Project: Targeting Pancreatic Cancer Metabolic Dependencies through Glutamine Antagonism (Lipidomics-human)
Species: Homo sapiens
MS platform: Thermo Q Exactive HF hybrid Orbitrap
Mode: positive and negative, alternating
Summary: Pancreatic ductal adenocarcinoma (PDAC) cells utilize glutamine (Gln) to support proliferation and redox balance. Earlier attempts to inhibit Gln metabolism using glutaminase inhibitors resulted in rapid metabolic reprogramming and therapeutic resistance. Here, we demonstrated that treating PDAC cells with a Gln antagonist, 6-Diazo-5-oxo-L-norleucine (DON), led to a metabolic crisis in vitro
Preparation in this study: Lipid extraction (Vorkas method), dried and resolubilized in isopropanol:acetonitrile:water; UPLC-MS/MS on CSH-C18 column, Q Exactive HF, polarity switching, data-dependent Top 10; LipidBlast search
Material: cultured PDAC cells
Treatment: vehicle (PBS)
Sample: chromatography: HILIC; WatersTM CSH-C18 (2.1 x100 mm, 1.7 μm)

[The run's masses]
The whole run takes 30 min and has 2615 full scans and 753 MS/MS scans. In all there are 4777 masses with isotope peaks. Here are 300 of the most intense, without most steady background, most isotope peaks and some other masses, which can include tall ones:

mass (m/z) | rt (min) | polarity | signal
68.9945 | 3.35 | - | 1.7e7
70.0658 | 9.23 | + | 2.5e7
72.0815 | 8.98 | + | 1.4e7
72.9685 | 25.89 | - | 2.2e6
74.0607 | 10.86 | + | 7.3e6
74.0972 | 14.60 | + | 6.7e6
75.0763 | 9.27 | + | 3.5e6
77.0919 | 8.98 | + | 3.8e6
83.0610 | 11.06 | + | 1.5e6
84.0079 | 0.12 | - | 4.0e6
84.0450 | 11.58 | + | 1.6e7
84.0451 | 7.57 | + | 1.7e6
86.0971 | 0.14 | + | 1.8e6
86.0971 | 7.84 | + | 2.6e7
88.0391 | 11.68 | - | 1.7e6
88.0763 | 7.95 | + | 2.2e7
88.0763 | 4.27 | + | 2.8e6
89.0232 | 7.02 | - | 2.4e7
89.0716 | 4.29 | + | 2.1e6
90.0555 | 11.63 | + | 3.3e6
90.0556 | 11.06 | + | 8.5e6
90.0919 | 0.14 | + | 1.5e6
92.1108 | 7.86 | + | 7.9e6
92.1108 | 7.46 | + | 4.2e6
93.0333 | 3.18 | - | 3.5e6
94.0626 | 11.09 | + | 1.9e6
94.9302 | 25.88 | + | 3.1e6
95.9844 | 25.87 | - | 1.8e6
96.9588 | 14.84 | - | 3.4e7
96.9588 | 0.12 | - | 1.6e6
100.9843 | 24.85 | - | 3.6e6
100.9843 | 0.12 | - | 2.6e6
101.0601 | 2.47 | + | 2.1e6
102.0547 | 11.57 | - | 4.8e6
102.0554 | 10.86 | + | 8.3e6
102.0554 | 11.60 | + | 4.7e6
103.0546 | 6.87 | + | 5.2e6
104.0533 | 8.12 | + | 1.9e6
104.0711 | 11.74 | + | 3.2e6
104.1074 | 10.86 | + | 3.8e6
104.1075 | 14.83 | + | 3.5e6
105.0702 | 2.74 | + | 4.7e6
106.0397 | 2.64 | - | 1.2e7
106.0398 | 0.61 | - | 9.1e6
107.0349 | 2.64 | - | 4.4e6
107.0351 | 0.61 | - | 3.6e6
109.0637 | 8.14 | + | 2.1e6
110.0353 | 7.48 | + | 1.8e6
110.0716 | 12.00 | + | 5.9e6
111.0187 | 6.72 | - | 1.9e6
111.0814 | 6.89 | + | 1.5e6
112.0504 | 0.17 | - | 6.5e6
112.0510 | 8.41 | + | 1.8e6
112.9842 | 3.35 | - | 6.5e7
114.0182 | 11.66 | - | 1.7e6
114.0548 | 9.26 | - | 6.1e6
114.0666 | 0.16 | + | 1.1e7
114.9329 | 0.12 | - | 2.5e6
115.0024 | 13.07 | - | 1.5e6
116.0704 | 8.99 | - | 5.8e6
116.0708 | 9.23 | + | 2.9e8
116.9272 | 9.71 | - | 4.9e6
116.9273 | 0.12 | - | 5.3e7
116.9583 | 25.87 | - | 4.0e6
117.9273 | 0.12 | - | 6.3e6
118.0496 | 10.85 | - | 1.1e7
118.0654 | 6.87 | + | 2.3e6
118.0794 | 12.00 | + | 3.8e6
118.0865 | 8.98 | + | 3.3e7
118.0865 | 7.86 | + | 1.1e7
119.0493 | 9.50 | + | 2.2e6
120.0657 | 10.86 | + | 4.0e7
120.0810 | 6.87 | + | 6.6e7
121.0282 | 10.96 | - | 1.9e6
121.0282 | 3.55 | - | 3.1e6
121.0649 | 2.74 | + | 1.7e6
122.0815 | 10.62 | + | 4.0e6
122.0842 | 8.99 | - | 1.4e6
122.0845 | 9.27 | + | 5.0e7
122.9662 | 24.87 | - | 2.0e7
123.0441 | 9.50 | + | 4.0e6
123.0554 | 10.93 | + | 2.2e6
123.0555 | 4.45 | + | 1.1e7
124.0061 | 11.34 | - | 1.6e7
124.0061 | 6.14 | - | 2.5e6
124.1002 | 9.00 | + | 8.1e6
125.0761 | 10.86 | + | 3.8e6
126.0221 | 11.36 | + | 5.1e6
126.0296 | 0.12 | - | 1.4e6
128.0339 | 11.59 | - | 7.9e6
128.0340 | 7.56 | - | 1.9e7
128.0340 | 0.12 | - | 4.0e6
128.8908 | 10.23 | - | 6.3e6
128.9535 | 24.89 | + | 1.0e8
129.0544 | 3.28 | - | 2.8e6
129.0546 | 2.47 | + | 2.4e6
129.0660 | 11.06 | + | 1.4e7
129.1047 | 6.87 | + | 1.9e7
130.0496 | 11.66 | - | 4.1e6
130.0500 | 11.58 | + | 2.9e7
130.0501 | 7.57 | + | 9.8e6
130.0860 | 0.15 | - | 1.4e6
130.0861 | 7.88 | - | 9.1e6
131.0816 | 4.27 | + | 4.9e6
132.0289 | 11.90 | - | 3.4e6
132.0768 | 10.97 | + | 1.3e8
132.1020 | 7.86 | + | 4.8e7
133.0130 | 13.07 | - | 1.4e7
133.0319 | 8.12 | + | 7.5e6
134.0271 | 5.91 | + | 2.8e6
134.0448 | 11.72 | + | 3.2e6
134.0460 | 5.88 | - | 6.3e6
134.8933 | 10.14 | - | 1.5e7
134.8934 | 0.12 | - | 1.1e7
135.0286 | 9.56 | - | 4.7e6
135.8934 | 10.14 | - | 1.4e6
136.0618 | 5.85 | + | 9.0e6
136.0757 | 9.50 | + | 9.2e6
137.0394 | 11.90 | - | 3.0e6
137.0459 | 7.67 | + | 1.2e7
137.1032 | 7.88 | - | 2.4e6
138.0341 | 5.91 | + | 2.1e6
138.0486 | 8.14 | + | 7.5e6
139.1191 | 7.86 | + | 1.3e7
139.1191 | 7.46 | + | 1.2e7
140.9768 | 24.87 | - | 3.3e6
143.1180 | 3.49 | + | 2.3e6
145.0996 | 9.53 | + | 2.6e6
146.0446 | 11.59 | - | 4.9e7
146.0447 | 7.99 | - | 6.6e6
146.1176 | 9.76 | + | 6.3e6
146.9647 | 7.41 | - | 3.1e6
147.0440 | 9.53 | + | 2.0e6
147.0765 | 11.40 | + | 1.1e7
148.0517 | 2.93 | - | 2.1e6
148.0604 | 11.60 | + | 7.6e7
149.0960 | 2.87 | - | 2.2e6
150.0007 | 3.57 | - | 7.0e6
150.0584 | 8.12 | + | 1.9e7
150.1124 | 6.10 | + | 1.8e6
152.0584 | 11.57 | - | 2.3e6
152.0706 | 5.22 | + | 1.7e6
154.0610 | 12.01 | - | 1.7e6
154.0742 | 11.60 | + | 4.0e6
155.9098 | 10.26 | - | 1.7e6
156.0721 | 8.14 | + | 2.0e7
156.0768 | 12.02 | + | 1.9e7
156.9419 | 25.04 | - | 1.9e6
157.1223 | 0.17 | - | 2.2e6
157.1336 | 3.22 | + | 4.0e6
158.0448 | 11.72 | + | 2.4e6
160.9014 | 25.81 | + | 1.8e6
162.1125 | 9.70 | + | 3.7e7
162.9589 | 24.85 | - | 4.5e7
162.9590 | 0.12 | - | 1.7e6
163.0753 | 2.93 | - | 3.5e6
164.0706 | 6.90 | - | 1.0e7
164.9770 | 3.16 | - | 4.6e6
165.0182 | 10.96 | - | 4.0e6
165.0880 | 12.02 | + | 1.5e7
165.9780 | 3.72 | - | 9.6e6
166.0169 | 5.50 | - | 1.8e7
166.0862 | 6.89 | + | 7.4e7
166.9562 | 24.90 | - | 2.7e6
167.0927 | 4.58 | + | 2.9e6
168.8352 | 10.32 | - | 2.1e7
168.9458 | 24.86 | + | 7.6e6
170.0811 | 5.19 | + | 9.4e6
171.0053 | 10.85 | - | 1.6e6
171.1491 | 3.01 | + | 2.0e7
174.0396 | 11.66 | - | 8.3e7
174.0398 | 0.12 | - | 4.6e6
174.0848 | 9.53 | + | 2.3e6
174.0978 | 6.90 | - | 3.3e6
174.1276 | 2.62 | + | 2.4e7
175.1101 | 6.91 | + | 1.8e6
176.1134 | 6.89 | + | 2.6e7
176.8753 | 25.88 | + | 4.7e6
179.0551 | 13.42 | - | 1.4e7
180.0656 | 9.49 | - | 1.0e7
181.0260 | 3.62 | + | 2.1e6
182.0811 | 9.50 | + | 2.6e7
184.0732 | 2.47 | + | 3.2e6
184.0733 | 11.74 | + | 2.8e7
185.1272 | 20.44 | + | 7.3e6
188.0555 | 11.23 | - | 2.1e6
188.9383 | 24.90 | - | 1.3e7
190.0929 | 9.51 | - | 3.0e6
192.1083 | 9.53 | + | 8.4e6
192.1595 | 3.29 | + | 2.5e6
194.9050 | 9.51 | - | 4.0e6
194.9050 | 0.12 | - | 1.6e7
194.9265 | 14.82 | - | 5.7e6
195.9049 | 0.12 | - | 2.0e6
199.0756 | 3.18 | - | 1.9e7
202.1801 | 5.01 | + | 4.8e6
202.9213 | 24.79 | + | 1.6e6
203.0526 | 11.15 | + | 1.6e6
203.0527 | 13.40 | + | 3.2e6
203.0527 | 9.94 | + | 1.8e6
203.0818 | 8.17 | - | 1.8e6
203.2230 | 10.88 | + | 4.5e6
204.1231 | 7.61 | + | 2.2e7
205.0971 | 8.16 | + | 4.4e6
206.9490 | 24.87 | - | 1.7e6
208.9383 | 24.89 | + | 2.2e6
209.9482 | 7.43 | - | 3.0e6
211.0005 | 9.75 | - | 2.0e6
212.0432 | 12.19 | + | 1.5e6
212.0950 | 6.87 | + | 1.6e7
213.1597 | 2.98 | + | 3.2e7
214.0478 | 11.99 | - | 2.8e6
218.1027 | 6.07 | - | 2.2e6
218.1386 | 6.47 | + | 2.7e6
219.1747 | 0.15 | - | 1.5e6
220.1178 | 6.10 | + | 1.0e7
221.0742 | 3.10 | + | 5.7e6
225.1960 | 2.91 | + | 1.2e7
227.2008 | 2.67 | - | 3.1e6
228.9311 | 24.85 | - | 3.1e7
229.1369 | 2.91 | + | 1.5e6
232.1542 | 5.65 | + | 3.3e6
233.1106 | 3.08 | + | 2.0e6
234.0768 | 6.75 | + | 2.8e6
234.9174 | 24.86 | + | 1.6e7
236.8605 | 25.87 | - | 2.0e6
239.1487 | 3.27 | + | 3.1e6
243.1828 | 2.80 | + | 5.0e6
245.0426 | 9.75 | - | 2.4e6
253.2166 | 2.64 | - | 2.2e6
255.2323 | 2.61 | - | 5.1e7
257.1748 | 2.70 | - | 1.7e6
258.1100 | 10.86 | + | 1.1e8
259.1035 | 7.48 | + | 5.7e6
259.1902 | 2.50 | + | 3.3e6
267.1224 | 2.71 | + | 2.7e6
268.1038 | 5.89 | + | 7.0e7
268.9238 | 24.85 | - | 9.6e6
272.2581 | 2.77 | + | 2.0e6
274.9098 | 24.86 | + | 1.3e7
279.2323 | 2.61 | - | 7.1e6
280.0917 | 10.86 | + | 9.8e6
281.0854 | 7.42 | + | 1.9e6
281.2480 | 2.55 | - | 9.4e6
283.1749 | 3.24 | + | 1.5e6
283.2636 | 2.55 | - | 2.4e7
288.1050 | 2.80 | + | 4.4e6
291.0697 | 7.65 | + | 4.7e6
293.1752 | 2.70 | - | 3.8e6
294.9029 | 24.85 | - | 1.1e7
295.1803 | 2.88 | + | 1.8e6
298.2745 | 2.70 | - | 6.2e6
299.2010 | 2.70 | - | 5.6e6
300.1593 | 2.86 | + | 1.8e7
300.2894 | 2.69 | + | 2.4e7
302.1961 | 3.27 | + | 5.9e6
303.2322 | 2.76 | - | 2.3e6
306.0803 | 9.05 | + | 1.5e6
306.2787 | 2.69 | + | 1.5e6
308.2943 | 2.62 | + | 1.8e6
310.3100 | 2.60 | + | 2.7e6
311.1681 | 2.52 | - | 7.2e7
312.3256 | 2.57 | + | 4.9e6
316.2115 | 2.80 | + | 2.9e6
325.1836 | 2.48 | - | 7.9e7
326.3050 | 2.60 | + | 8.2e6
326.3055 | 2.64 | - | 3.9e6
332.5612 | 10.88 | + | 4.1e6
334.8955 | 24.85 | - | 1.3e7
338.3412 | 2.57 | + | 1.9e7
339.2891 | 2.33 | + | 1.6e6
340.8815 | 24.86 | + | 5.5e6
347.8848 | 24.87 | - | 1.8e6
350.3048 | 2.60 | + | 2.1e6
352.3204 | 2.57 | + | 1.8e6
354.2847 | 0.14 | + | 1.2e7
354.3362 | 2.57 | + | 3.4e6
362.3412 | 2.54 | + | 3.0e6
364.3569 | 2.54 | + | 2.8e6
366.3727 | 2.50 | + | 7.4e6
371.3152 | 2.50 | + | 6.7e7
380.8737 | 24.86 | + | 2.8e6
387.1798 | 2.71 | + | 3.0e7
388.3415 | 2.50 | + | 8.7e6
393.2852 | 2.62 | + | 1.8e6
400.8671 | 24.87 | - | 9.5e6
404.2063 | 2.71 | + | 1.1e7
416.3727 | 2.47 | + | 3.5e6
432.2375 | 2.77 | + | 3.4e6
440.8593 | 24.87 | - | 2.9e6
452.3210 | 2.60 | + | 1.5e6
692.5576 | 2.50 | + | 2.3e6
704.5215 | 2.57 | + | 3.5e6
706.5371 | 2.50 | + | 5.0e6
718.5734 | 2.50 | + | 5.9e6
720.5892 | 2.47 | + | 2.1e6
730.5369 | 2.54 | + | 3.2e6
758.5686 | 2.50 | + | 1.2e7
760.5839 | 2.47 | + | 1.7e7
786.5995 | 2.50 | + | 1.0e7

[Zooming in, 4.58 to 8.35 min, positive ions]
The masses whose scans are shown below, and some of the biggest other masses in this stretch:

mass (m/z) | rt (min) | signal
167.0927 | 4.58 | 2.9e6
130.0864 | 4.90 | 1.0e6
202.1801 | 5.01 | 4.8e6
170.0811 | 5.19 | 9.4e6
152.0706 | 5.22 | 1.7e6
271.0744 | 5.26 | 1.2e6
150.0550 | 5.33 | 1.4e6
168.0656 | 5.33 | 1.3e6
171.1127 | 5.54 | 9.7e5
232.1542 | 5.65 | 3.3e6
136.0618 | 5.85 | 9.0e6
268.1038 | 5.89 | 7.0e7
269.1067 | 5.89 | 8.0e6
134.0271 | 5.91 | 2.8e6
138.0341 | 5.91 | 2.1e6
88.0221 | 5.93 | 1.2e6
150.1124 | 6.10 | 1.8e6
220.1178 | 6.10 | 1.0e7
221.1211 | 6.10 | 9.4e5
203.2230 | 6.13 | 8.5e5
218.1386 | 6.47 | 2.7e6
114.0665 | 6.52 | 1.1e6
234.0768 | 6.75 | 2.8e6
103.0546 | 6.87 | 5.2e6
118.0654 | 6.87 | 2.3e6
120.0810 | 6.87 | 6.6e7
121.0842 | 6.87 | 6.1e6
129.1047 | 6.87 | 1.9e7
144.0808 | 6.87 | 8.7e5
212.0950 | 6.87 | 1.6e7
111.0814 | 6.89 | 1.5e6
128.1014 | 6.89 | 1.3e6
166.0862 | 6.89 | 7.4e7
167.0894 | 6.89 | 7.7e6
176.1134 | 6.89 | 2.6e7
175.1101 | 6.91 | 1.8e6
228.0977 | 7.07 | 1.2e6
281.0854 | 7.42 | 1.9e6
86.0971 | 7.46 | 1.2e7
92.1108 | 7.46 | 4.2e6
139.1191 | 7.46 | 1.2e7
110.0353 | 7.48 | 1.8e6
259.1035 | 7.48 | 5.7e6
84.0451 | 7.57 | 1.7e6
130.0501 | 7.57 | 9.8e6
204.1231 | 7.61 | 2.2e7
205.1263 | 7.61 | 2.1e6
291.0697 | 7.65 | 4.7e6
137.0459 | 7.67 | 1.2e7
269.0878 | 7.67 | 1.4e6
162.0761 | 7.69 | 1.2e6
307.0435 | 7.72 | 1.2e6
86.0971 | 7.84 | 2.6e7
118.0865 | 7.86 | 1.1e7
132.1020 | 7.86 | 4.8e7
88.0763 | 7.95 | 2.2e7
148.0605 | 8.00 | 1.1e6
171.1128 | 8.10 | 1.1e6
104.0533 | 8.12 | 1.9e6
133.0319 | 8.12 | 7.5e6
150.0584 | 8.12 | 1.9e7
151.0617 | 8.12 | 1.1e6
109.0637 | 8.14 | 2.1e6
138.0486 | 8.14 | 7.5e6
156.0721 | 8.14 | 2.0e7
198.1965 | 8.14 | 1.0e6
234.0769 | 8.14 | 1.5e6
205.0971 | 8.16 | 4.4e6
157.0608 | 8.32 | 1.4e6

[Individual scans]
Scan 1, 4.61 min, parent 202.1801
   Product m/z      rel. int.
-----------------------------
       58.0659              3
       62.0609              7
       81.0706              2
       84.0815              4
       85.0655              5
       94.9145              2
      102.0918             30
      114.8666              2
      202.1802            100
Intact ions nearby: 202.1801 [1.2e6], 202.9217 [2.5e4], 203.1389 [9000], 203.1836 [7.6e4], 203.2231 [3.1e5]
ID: 4-Hydroxy-1-(2-hydroxyethyl)-2,2,6,6-tetramethylpiperidine, C11H23NO2, [M+H]+, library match (level 2). SMILES CC1(C)CC(O)CC(C)(C)N1CCO.
Peak assignments:
- 58.0659 = C3H8N+ loss of C8H16O2
- 62.0609 = C2H8NO+ loss of C9H16O
- 81.0706 = C6H9+
- 84.0815 = C5H10N+ tetrahydropyridinium (piperidine type)
- 85.0655 = C5H9O+ loss of C6H15NO
- 102.0918 = C5H12NO+ loss of C6H12O
- 202.1802 = C11H24NO2+ precursor

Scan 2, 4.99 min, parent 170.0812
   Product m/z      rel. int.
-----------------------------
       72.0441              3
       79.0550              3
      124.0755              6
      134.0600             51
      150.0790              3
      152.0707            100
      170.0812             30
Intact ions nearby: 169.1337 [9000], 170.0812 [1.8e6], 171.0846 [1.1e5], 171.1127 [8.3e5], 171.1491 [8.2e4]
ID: [M+H]+ of C8H11NO3, probably pyridoxine, Cc1ncc(CO)c(CO)c1O.
Chance of each structure for C8H11NO3 [M+H]+:
- pyridoxine, Cc1ncc(CO)c(CO)c1O (0.90)
- none of these (0.10)
Peak assignments:
- 124.0755 = C7H10NO+ loss of CH2O2
- 134.0600 = C8H8NO+ loss of 2 H2O
- 152.0707 = C8H10NO2+ loss of H2O
- 170.0812 = C8H12NO3+ precursor

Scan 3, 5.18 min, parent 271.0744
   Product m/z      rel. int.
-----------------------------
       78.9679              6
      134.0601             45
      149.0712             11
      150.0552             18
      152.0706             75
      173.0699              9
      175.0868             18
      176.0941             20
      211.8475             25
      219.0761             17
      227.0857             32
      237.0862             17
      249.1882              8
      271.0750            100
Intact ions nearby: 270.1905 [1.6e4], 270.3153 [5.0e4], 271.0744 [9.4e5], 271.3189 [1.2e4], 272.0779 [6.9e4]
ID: Tentatively Cc1ncc(CO)c(C2NC(C(=O)O)CS2)c1O (C11H14N2O4S, [M+H]+).
Chance of each structure for C11H14N2O4S [M+H]+:
- Cc1ncc(CO)c(C2NC(C(=O)O)CS2)c1O (0.54)
- Cc1ncc(CO)c(C=NC(CS)C(=O)O)c1O (in silico) (0.07)
- none of these (0.39)
Peak assignments:
- 134.0601 = C8H8NO+ loss of C3H7NO3S
- 149.0712 = C8H9N2O+ loss of C3H6O3S
- 150.0552 = C8H8NO2+ loss of C3H7NO2S
- 152.0706 = C8H10NO2+ loss of C3H5NO2S
- 175.0868 = C10H11N2O+ loss of CH4O3S
- 176.0941 = C10H12N2O+•
- 219.0761 = C11H11N2O3+
- 227.0857 = C10H15N2O2S+ loss of CO2
- 271.0750 = C11H15N2O4S+ precursor

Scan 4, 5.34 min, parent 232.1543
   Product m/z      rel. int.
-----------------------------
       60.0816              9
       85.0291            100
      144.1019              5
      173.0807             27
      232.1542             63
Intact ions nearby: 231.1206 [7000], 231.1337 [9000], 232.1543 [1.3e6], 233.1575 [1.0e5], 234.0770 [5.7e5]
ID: Composition C11H22NO4+; not identified further.
Peak assignments:
- 60.0816 = C3H10N+ loss of C8H12O4
- 85.0291 = C4H5O2+ loss of C7H17NO2
- 144.1019 = C7H14NO2+ loss of C4H8O2
- 173.0807 = C8H13O4+ loss of C3H9N
- 232.1542 = C11H22NO4+ precursor

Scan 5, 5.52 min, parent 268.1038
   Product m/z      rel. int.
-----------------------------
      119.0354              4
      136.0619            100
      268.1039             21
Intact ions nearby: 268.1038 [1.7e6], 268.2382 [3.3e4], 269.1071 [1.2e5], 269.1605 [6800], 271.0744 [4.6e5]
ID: [M+H]+ of C10H13N5O4, probably Adenosine, Nc1ncnc2c1ncn2C1OC(CO)C(O)C1O.
Chance of each structure for C10H13N5O4 [M+H]+:
- Adenosine, Nc1ncnc2c1ncn2C1OC(CO)C(O)C1O (0.84)
- none of these (0.16)
Peak assignments:
- 119.0354 = C5H3N4+ loss of C5H11NO4
- 136.0619 = C5H6N5+ protonated adenine
- 268.1039 = C10H14N5O4+ precursor

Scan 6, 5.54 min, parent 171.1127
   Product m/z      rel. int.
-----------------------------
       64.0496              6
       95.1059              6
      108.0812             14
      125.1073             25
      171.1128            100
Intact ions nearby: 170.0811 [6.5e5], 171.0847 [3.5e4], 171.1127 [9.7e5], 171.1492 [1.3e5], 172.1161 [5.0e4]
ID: C8H15N2O2+; most likely C8H14N2O2 as [M+H]+. No structure assigned.
Chance of each structure for C8H14N2O2 [M+H]+:
- O=C(O)C1CC2CCCNC2N1 (0.11)
- 2-amino-7-cyanoheptanoic acid, N#CCCCCCC(N)C(=O)O (0.05)
- 2,3,3a,4,5,6,7,7a-octahydro-1H-indazole-3-carboxylic acid, O=C(O)C1NNC2CCCCC21 (0.03)
- none of these (0.81)
Peak assignments:
- 108.0812 = C7H10N+ loss of CH5NO2
- 125.1073 = C7H13N2+ loss of CH2O2
- 171.1128 = C8H15N2O2+ precursor

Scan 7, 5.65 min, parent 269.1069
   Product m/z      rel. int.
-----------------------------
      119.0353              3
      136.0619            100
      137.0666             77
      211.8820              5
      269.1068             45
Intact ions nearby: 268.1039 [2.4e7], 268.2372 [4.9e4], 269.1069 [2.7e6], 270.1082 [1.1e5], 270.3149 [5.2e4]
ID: Composition C10H14N5O4+; not identified further. What was isolated is the M+1 isotope of that ion.

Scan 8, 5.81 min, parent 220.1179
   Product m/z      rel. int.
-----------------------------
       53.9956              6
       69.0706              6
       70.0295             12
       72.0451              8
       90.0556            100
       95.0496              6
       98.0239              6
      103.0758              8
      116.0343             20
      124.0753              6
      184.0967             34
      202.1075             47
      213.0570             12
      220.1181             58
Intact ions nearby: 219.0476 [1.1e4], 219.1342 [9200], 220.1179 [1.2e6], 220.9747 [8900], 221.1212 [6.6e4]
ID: [M+H]+ of pantothenic acid (C9H17NO5); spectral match. CC(C)(CO)C(O)C(=O)NCCC(=O)O.
Peak assignments:
- 69.0706 = C5H9+ loss of C4H9NO5
- 72.0451 = C3H6NO+ loss of C6H12O4
- 90.0556 = C3H8NO2+ loss of C6H10O3
- 95.0496 = C6H7O+
- 98.0239 = C4H4NO2+
- 103.0758 = C5H11O2+ loss of C4H7NO3
- 116.0343 = C4H6NO3+ loss of C5H12O2
- 124.0753 = C7H10NO+
- 184.0967 = C9H14NO3+ loss of 2 H2O
- 202.1075 = C9H16NO4+ loss of H2O
- 220.1181 = C9H18NO5+ precursor

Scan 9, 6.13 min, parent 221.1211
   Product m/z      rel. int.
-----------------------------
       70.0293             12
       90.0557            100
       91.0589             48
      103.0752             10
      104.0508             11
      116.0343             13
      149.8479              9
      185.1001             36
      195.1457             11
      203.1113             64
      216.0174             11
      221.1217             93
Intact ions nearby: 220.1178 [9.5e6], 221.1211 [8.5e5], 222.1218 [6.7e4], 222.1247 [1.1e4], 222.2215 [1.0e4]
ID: Neutral losses: H2O to 203.1113, 2 H2O to 185.1001.

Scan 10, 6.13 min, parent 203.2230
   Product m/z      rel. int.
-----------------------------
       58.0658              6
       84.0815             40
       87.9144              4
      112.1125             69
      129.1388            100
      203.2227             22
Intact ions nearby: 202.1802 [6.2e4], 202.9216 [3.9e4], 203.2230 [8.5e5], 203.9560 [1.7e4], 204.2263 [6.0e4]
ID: Spermine, NCCCNCCCCNCCCN; C10H26N4, [M+H]+. No standard was run.
Chance of each structure for C10H26N4 [M+H]+:
- Spermine, NCCCNCCCCNCCCN (0.93)
- none of these (0.07)
Peak assignments:
- 58.0658 = C3H8N+ loss of C7H19N3
- 84.0815 = C5H10N+
- 129.1388 = C7H17N2+ loss of C3H10N2
- 203.2227 = C10H27N4+ precursor

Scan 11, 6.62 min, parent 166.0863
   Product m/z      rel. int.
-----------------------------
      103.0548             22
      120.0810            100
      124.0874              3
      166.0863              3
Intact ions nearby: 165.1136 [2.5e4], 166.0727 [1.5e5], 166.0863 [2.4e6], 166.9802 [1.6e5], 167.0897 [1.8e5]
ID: [M+H]+, C9H11NO2, NC(Cc1ccccc1)C(=O)O, Phenylalanine [level 2].
Peak assignments:
- 103.0548 = C8H7+ loss of CH5NO2
- 120.0810 = C8H10N+ loss of CH2O2
- 166.0863 = C9H12NO2+ precursor

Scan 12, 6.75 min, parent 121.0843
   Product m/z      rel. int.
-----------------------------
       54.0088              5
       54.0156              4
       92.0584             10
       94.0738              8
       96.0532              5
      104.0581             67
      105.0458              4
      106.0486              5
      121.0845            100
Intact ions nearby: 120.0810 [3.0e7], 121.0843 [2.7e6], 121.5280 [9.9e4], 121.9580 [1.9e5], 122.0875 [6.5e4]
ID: Neutral losses: NH3 to 104.0581, HCN to 94.0738.

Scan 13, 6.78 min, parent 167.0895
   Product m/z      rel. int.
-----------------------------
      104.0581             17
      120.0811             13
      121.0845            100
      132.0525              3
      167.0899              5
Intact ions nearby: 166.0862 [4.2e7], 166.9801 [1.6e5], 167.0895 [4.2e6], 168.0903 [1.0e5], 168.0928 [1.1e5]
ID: Composition C9H12NO2+; not identified further. What was isolated is the M+1 isotope of that ion.

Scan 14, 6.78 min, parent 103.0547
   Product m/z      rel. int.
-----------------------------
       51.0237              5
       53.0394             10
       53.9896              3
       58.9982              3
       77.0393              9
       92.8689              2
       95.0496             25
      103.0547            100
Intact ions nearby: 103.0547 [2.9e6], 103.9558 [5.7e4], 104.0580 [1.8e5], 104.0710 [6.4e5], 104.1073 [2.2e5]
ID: Appears at about the same time as scan 11, whose fragments include this mass, so it may be a piece broken off in the ion source. Going by this scan only: Composition C8H7+; not identified further.

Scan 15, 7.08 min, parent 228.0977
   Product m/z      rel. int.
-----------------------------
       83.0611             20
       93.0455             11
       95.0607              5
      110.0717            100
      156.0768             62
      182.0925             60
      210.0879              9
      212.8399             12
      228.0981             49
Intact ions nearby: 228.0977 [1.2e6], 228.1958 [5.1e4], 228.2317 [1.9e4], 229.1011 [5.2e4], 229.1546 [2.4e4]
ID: [M+H]+ of C9H13N3O4; probably 2-(1-carboxyethylamino)-3-(1H-imidazol-5-yl)propanoic acid, CC(NC(Cc1cnc[nH]1)C(=O)O)C(=O)O or a near isomer.
Peak assignments:
- 83.0611 = C4H7N2+ loss of C5H7NO4
- 93.0455 = C5H5N2+ loss of C4H9NO4
- 95.0607 = C5H7N2+ loss of C4H7NO4
- 110.0717 = C5H8N3+ loss of C4H6O4
- 156.0768 = C6H10N3O2+ loss of C3H4O2
- 182.0925 = C8H12N3O2+ loss of CH2O2
- 210.0879 = C9H12N3O3+ loss of H2O
- 228.0981 = C9H14N3O4+ precursor

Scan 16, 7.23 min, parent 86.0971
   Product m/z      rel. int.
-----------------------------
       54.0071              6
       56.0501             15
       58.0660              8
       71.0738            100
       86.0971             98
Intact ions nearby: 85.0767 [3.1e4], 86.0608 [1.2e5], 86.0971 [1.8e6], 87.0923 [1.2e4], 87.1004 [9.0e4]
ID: Best ion formula, uncertain: C5H12N+.
Chance of each structure:
- n,n,n-trimethylethenaminium, C=C[N+](C)(C)C as [M]+ (0.17)
- diethyl(methanidylidene)azanium, [CH-]=[N+](CC)CC as [M+H]+ (0.07)
- N-ethenyl-N-methylethanamine, C=CN(C)CC as [M+H]+ (0.03)
- none of these (0.73)
Peak assignments:
- 56.0501 = C3H6N+ loss of C2H6
- 58.0660 = C3H8N+ loss of C2H4
- 86.0971 = C5H12N+ precursor

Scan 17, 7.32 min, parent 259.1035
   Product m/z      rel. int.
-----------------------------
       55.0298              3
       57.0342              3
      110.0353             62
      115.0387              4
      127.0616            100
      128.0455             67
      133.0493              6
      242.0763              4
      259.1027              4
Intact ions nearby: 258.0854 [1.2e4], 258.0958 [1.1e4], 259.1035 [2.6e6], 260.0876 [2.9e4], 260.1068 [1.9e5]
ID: Level 2: Acadesine | C9H14N4O5 | [M+H]+ | N=C(O)c1ncn(C2OC(CO)C(O)C2O)c1N.
Peak assignments:
- 57.0342 = C3H5O+
- 110.0353 = C4H4N3O+ loss of C5H11NO4
- 115.0387 = C5H7O3+ loss of C4H8N4O2
- 127.0616 = C4H7N4O+ loss of C5H8O4
- 128.0455 = C4H6N3O2+ loss of C5H9NO3
- 133.0493 = C5H9O4+ loss of C4H6N4O
- 259.1027 = C9H15N4O5+ precursor

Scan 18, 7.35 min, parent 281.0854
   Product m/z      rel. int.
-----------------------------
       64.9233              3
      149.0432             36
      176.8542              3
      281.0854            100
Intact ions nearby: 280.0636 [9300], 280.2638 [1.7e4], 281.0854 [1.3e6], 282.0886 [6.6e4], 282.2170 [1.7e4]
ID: Appears at about the same time as scan 17, and the two masses fit one molecule, C9H14N4O5, as [M+H]+ there and [M+Na]+ here. That would make the ion C9H14N4NaO5+.
Chance of each structure for C9H14N4O5 [M+Na]+:
- Acadesine, NC(=O)c1ncn(C2OC(CO)C(O)C2O)c1N (0.44)
- none of these (0.56)
Peak assignments:
- 149.0432 = C4H6N4NaO+ loss of C5H8O4
- 281.0854 = C9H14N4NaO5+ precursor

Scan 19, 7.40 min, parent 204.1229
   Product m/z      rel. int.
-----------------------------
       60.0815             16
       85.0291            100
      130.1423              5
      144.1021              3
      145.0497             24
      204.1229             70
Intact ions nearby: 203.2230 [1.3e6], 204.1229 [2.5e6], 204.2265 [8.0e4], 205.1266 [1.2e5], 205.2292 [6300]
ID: Composition C9H18NO4+; not identified further. Likely class: Carboxylic acids and derivatives.
Peak assignments:
- 60.0815 = C3H10N+ loss of C6H8O4
- 85.0291 = C4H5O2+ loss of C5H13NO2
- 145.0497 = C6H9O4+ loss of C3H9N
- 204.1229 = C9H18NO4+ precursor

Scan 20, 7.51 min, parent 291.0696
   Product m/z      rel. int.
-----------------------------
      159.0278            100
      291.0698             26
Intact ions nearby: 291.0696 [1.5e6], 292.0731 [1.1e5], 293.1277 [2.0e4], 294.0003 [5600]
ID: Best ion formula, uncertain: C10H12N4NaO5+.
Chance of each structure for C10H12N4O5 [M+Na]+:
- Inosine, O=c1nc[nH]c2c1ncn2C1OC(CO)C(O)C1O (0.38)
- none of these (0.62)
Peak assignments:
- 159.0278 = C5H4N4NaO+ loss of C5H8O4
- 291.0698 = C10H12N4NaO5+ precursor

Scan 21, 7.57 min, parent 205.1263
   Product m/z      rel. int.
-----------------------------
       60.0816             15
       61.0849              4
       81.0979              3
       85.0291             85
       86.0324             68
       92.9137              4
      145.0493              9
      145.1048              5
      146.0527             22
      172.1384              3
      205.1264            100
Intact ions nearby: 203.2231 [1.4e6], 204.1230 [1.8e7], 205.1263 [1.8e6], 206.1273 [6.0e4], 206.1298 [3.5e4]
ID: Composition C9H18NO4+; not identified further. What was isolated is the M+1 isotope of that ion.

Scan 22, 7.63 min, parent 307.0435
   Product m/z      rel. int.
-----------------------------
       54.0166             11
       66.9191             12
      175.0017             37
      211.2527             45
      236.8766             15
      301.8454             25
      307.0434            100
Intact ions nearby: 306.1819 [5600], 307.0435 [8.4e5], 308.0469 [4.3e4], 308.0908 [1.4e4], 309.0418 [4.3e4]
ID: Elutes with scan 20, and the two masses fit one molecule, C10H12N4O5, as [M+Na]+ there and [M+K]+ here. That would make the ion C10H12KN4O5+.

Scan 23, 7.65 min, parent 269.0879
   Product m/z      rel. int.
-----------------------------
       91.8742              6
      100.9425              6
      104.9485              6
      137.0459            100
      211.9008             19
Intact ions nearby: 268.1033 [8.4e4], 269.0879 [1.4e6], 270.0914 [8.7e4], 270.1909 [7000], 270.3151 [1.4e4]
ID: Elutes with scan 20, and together they fit one molecule, C10H12N4O5, as [M+Na]+ there and [M+H]+ here. So this ion is probably C10H13N4O5+.
Chance of each structure for C10H12N4O5 [M+H]+:
- Inosine, O=c1nc[nH]c2c1ncn2C1OC(CO)C(O)C1O (0.32)
- Allopurinol riboside, OCC1OC(n2ncc3c(O)ncnc32)C(O)C1O (0.09)
- none of these (0.59)
Peak assignments:
- 137.0459 = C5H5N4O+ loss of C5H8O4

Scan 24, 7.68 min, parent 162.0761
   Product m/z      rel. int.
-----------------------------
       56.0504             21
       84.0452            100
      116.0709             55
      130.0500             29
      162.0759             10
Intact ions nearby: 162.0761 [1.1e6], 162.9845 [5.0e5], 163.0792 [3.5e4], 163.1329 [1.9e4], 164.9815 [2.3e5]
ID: [M+H]+ of C6H11NO4, probably Glutamic acid gamma methyl ester, COC(=O)CCC(N)C(=O)O.
Chance of each structure for C6H11NO4 [M+H]+:
- Glutamic acid gamma methyl ester, COC(=O)CCC(N)C(=O)O (0.86)
- none of these (0.14)
Peak assignments:
- 56.0504 = C3H6N+ loss of C3H6O4
- 84.0452 = C4H6NO+ loss of C2H6O3
- 116.0709 = C5H10NO2+ loss of CH2O2
- 130.0500 = C5H8NO3+ loss of CH4O
- 162.0759 = C6H12NO4+ precursor

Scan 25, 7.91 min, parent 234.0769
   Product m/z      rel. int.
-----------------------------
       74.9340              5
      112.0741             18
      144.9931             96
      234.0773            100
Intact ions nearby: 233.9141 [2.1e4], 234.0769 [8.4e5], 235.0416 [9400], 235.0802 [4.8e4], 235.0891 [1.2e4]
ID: Best ion formula, uncertain: C7H17NNaO4S+.
Chance of each structure for C7H17NO4S [M+Na]+:
- C[N+](C)(CCO)CCCS(=O)(=O)[O-] (0.11)
- none of these (0.89)
Peak assignments:
- 112.0741 = C4H11NNaO+ loss of C3H6O3S
- 144.9931 = C3H6NaO3S+ loss of C4H11NO
- 234.0773 = C7H17NNaO4S+ precursor

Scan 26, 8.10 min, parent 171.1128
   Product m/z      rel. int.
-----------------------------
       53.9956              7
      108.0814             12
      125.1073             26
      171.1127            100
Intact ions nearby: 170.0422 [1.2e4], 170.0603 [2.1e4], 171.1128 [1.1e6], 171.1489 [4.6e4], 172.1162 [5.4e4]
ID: C8H15N2O2+; most likely C8H14N2O2 as [M+H]+. No structure assigned.
Peak assignments:
- 108.0814 = C7H10N+ loss of CH5NO2
- 125.1073 = C7H13N2+ loss of CH2O2
- 171.1127 = C8H15N2O2+ precursor

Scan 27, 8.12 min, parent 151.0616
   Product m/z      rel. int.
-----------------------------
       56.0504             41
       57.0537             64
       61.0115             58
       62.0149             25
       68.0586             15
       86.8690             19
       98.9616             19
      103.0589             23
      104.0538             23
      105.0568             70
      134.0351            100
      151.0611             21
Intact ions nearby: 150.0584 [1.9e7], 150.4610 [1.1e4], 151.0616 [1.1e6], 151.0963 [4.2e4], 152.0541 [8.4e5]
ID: Composition C5H12NO2S+; not identified further. What was isolated is the M+1 isotope of that ion.

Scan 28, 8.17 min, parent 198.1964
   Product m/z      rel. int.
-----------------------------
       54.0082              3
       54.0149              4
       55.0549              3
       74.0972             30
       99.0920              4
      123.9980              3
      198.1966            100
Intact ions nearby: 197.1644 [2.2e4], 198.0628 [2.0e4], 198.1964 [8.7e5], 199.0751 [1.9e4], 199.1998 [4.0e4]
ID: Composition C11H24N3+; not identified further.
Peak assignments:
- 55.0549 = C4H7+ loss of C7H17N3
- 74.0972 = C4H12N+ loss of C7H12N2
- 99.0920 = C5H11N2+ loss of C6H13N
- 198.1966 = C11H24N3+ precursor

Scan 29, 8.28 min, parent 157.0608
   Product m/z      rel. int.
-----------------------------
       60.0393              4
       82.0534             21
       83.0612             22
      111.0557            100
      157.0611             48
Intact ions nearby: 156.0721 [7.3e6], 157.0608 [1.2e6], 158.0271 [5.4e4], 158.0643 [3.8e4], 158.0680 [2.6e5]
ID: [M+H]+ of C6H8N2O3, probably O=C(O)C(O)Cc1c[nH]cn1. Likely class: Azoles.
Chance of each structure for C6H8N2O3 [M+H]+:
- O=C(O)C(O)Cc1c[nH]cn1 (0.81)
- none of these (0.19)
Peak assignments:
- 83.0612 = C4H7N2+ loss of C2H2O3
- 111.0557 = C5H7N2O+ loss of CH2O2
- 157.0611 = C6H9N2O3+ precursor

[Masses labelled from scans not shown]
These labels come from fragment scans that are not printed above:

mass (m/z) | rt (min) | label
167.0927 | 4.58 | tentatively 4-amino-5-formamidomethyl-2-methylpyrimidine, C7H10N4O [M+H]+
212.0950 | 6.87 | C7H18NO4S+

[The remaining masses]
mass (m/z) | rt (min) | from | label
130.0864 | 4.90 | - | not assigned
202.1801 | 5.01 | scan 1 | putatively 4-Hydroxy-1-(2-hydroxyethyl)-2,2,6,6-tetramethylpiperidine, C11H23NO2 [M+H]+, usually a lab contaminant
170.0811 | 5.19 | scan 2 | likely pyridoxine, C8H11NO3 [M+H]+
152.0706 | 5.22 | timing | probably [M+H-H2O]+ of the molecule that gives 170.0811 (likely pyridoxine)
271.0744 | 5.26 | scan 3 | tentatively Cc1ncc(CO)c(C2NC(C(=O)O)CS2)c1O, C11H14N2O4S [M+H]+
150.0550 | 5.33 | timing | probably an in-source fragment of the molecule that gives 271.0744 (tentatively Cc1ncc(CO)c(C2NC(C(=O)O)CS2)c1O)
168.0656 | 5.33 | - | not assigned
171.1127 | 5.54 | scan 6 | probably C8H14N2O2 [M+H]+
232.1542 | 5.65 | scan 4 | C11H22NO4+
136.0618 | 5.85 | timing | probably an in-source fragment of the molecule that gives 268.1038 (likely Adenosine)
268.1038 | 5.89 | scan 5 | likely Adenosine, C10H13N5O4 [M+H]+
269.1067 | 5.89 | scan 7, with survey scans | probably an isotope peak of 268.1038
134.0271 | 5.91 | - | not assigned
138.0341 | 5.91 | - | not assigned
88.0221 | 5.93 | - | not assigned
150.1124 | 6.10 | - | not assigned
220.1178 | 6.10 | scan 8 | putatively pantothenic acid, C9H17NO5 [M+H]+
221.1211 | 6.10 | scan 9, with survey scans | probably an isotope peak of 220.1178
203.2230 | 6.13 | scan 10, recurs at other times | Spermine, C10H26N4 [M+H]+ (perhaps background, or a peak's tail)
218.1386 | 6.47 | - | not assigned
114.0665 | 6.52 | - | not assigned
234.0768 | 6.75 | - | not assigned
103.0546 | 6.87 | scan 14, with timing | C8H7+, probably an in-source fragment of the molecule that gives 166.0862 (putatively Phenylalanine)
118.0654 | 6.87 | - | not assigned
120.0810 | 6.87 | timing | probably an in-source fragment of the molecule that gives 166.0862 (putatively Phenylalanine)
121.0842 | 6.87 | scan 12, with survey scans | probably an isotope peak of 120.0810
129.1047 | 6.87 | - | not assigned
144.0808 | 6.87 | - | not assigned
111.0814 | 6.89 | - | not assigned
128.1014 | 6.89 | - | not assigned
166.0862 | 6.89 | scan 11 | putatively Phenylalanine, C9H11NO2 [M+H]+
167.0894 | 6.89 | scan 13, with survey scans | probably an isotope peak of 166.0862
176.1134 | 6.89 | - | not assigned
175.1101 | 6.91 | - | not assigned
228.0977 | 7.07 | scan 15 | likely 2-(1-carboxyethylamino)-3-(1H-imidazol-5-yl)propanoic acid or an isomer, C9H13N3O4 [M+H]+
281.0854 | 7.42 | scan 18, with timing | probably [M+Na]+ of the molecule that gives 259.1035 (putatively Acadesine)
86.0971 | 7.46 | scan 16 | tentatively C5H12N+
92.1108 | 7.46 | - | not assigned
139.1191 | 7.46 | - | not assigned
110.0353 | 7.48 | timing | probably an in-source fragment of the molecule that gives 259.1035 (putatively Acadesine)
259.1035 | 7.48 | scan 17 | putatively Acadesine, C9H14N4O5 [M+H]+
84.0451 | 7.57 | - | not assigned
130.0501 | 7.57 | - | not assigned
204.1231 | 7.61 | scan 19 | C9H18NO4+
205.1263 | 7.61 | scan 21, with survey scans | probably an isotope peak of 204.1231
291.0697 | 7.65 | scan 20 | tentatively C10H12N4NaO5+, which with 269.0878 and 307.0435 fits [M+Na]+ of C10H12N4O5
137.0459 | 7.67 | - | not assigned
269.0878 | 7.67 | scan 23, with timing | probably [M+H]+ of the molecule that gives 291.0697 (tentatively C10H12N4O5)
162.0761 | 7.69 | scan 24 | likely Glutamic acid gamma methyl ester, C6H11NO4 [M+H]+
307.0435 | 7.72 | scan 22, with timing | probably [M+K]+ of the molecule that gives 291.0697 (tentatively C10H12N4O5)
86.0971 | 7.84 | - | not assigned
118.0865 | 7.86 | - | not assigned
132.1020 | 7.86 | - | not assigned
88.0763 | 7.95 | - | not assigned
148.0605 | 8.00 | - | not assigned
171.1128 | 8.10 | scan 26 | probably C8H14N2O2 [M+H]+
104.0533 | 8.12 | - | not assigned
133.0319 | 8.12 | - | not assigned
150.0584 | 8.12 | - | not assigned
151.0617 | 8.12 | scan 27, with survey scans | probably an isotope peak of 150.0584
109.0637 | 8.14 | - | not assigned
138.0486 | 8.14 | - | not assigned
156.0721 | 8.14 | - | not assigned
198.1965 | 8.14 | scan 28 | C11H24N3+
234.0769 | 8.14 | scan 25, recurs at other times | tentatively C7H17NNaO4S+ (perhaps background, or a peak's tail)
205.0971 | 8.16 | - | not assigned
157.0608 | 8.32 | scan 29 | likely O=C(O)C(O)Cc1c[nH]cn1, C6H8N2O3 [M+H]+

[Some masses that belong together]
- At 5.19 min, 2 masses probably come from one molecule, likely pyridoxine (C8H11NO3): 170.0811 [M+H]+ and 152.0706 [M+H-H2O]+.
- At 5.26 min, 2 masses probably come from one molecule, tentatively Cc1ncc(CO)c(C2NC(C(=O)O)CS2)c1O (C11H14N2O4S): 271.0744 [M+H]+ and 150.0550 fragment.
- At 5.89 min, 2 masses probably come from one molecule, likely Adenosine (C10H13N5O4): 268.1038 [M+H]+ and 136.0618 fragment.
- At 6.89 min, 3 masses probably come from one molecule, putatively Phenylalanine (C9H11NO2): 166.0862 [M+H]+, 103.0546 fragment and 120.0810 fragment.
- At 7.48 min, 3 masses probably come from one molecule, putatively Acadesine (C9H14N4O5): 259.1035 [M+H]+, 281.0854 [M+Na]+ and 110.0353 fragment.
- At 7.65 min, 3 masses probably come from one molecule, C10H12N4O5: 291.0697 [M+Na]+, 269.0878 [M+H]+ and 307.0435 [M+K]+.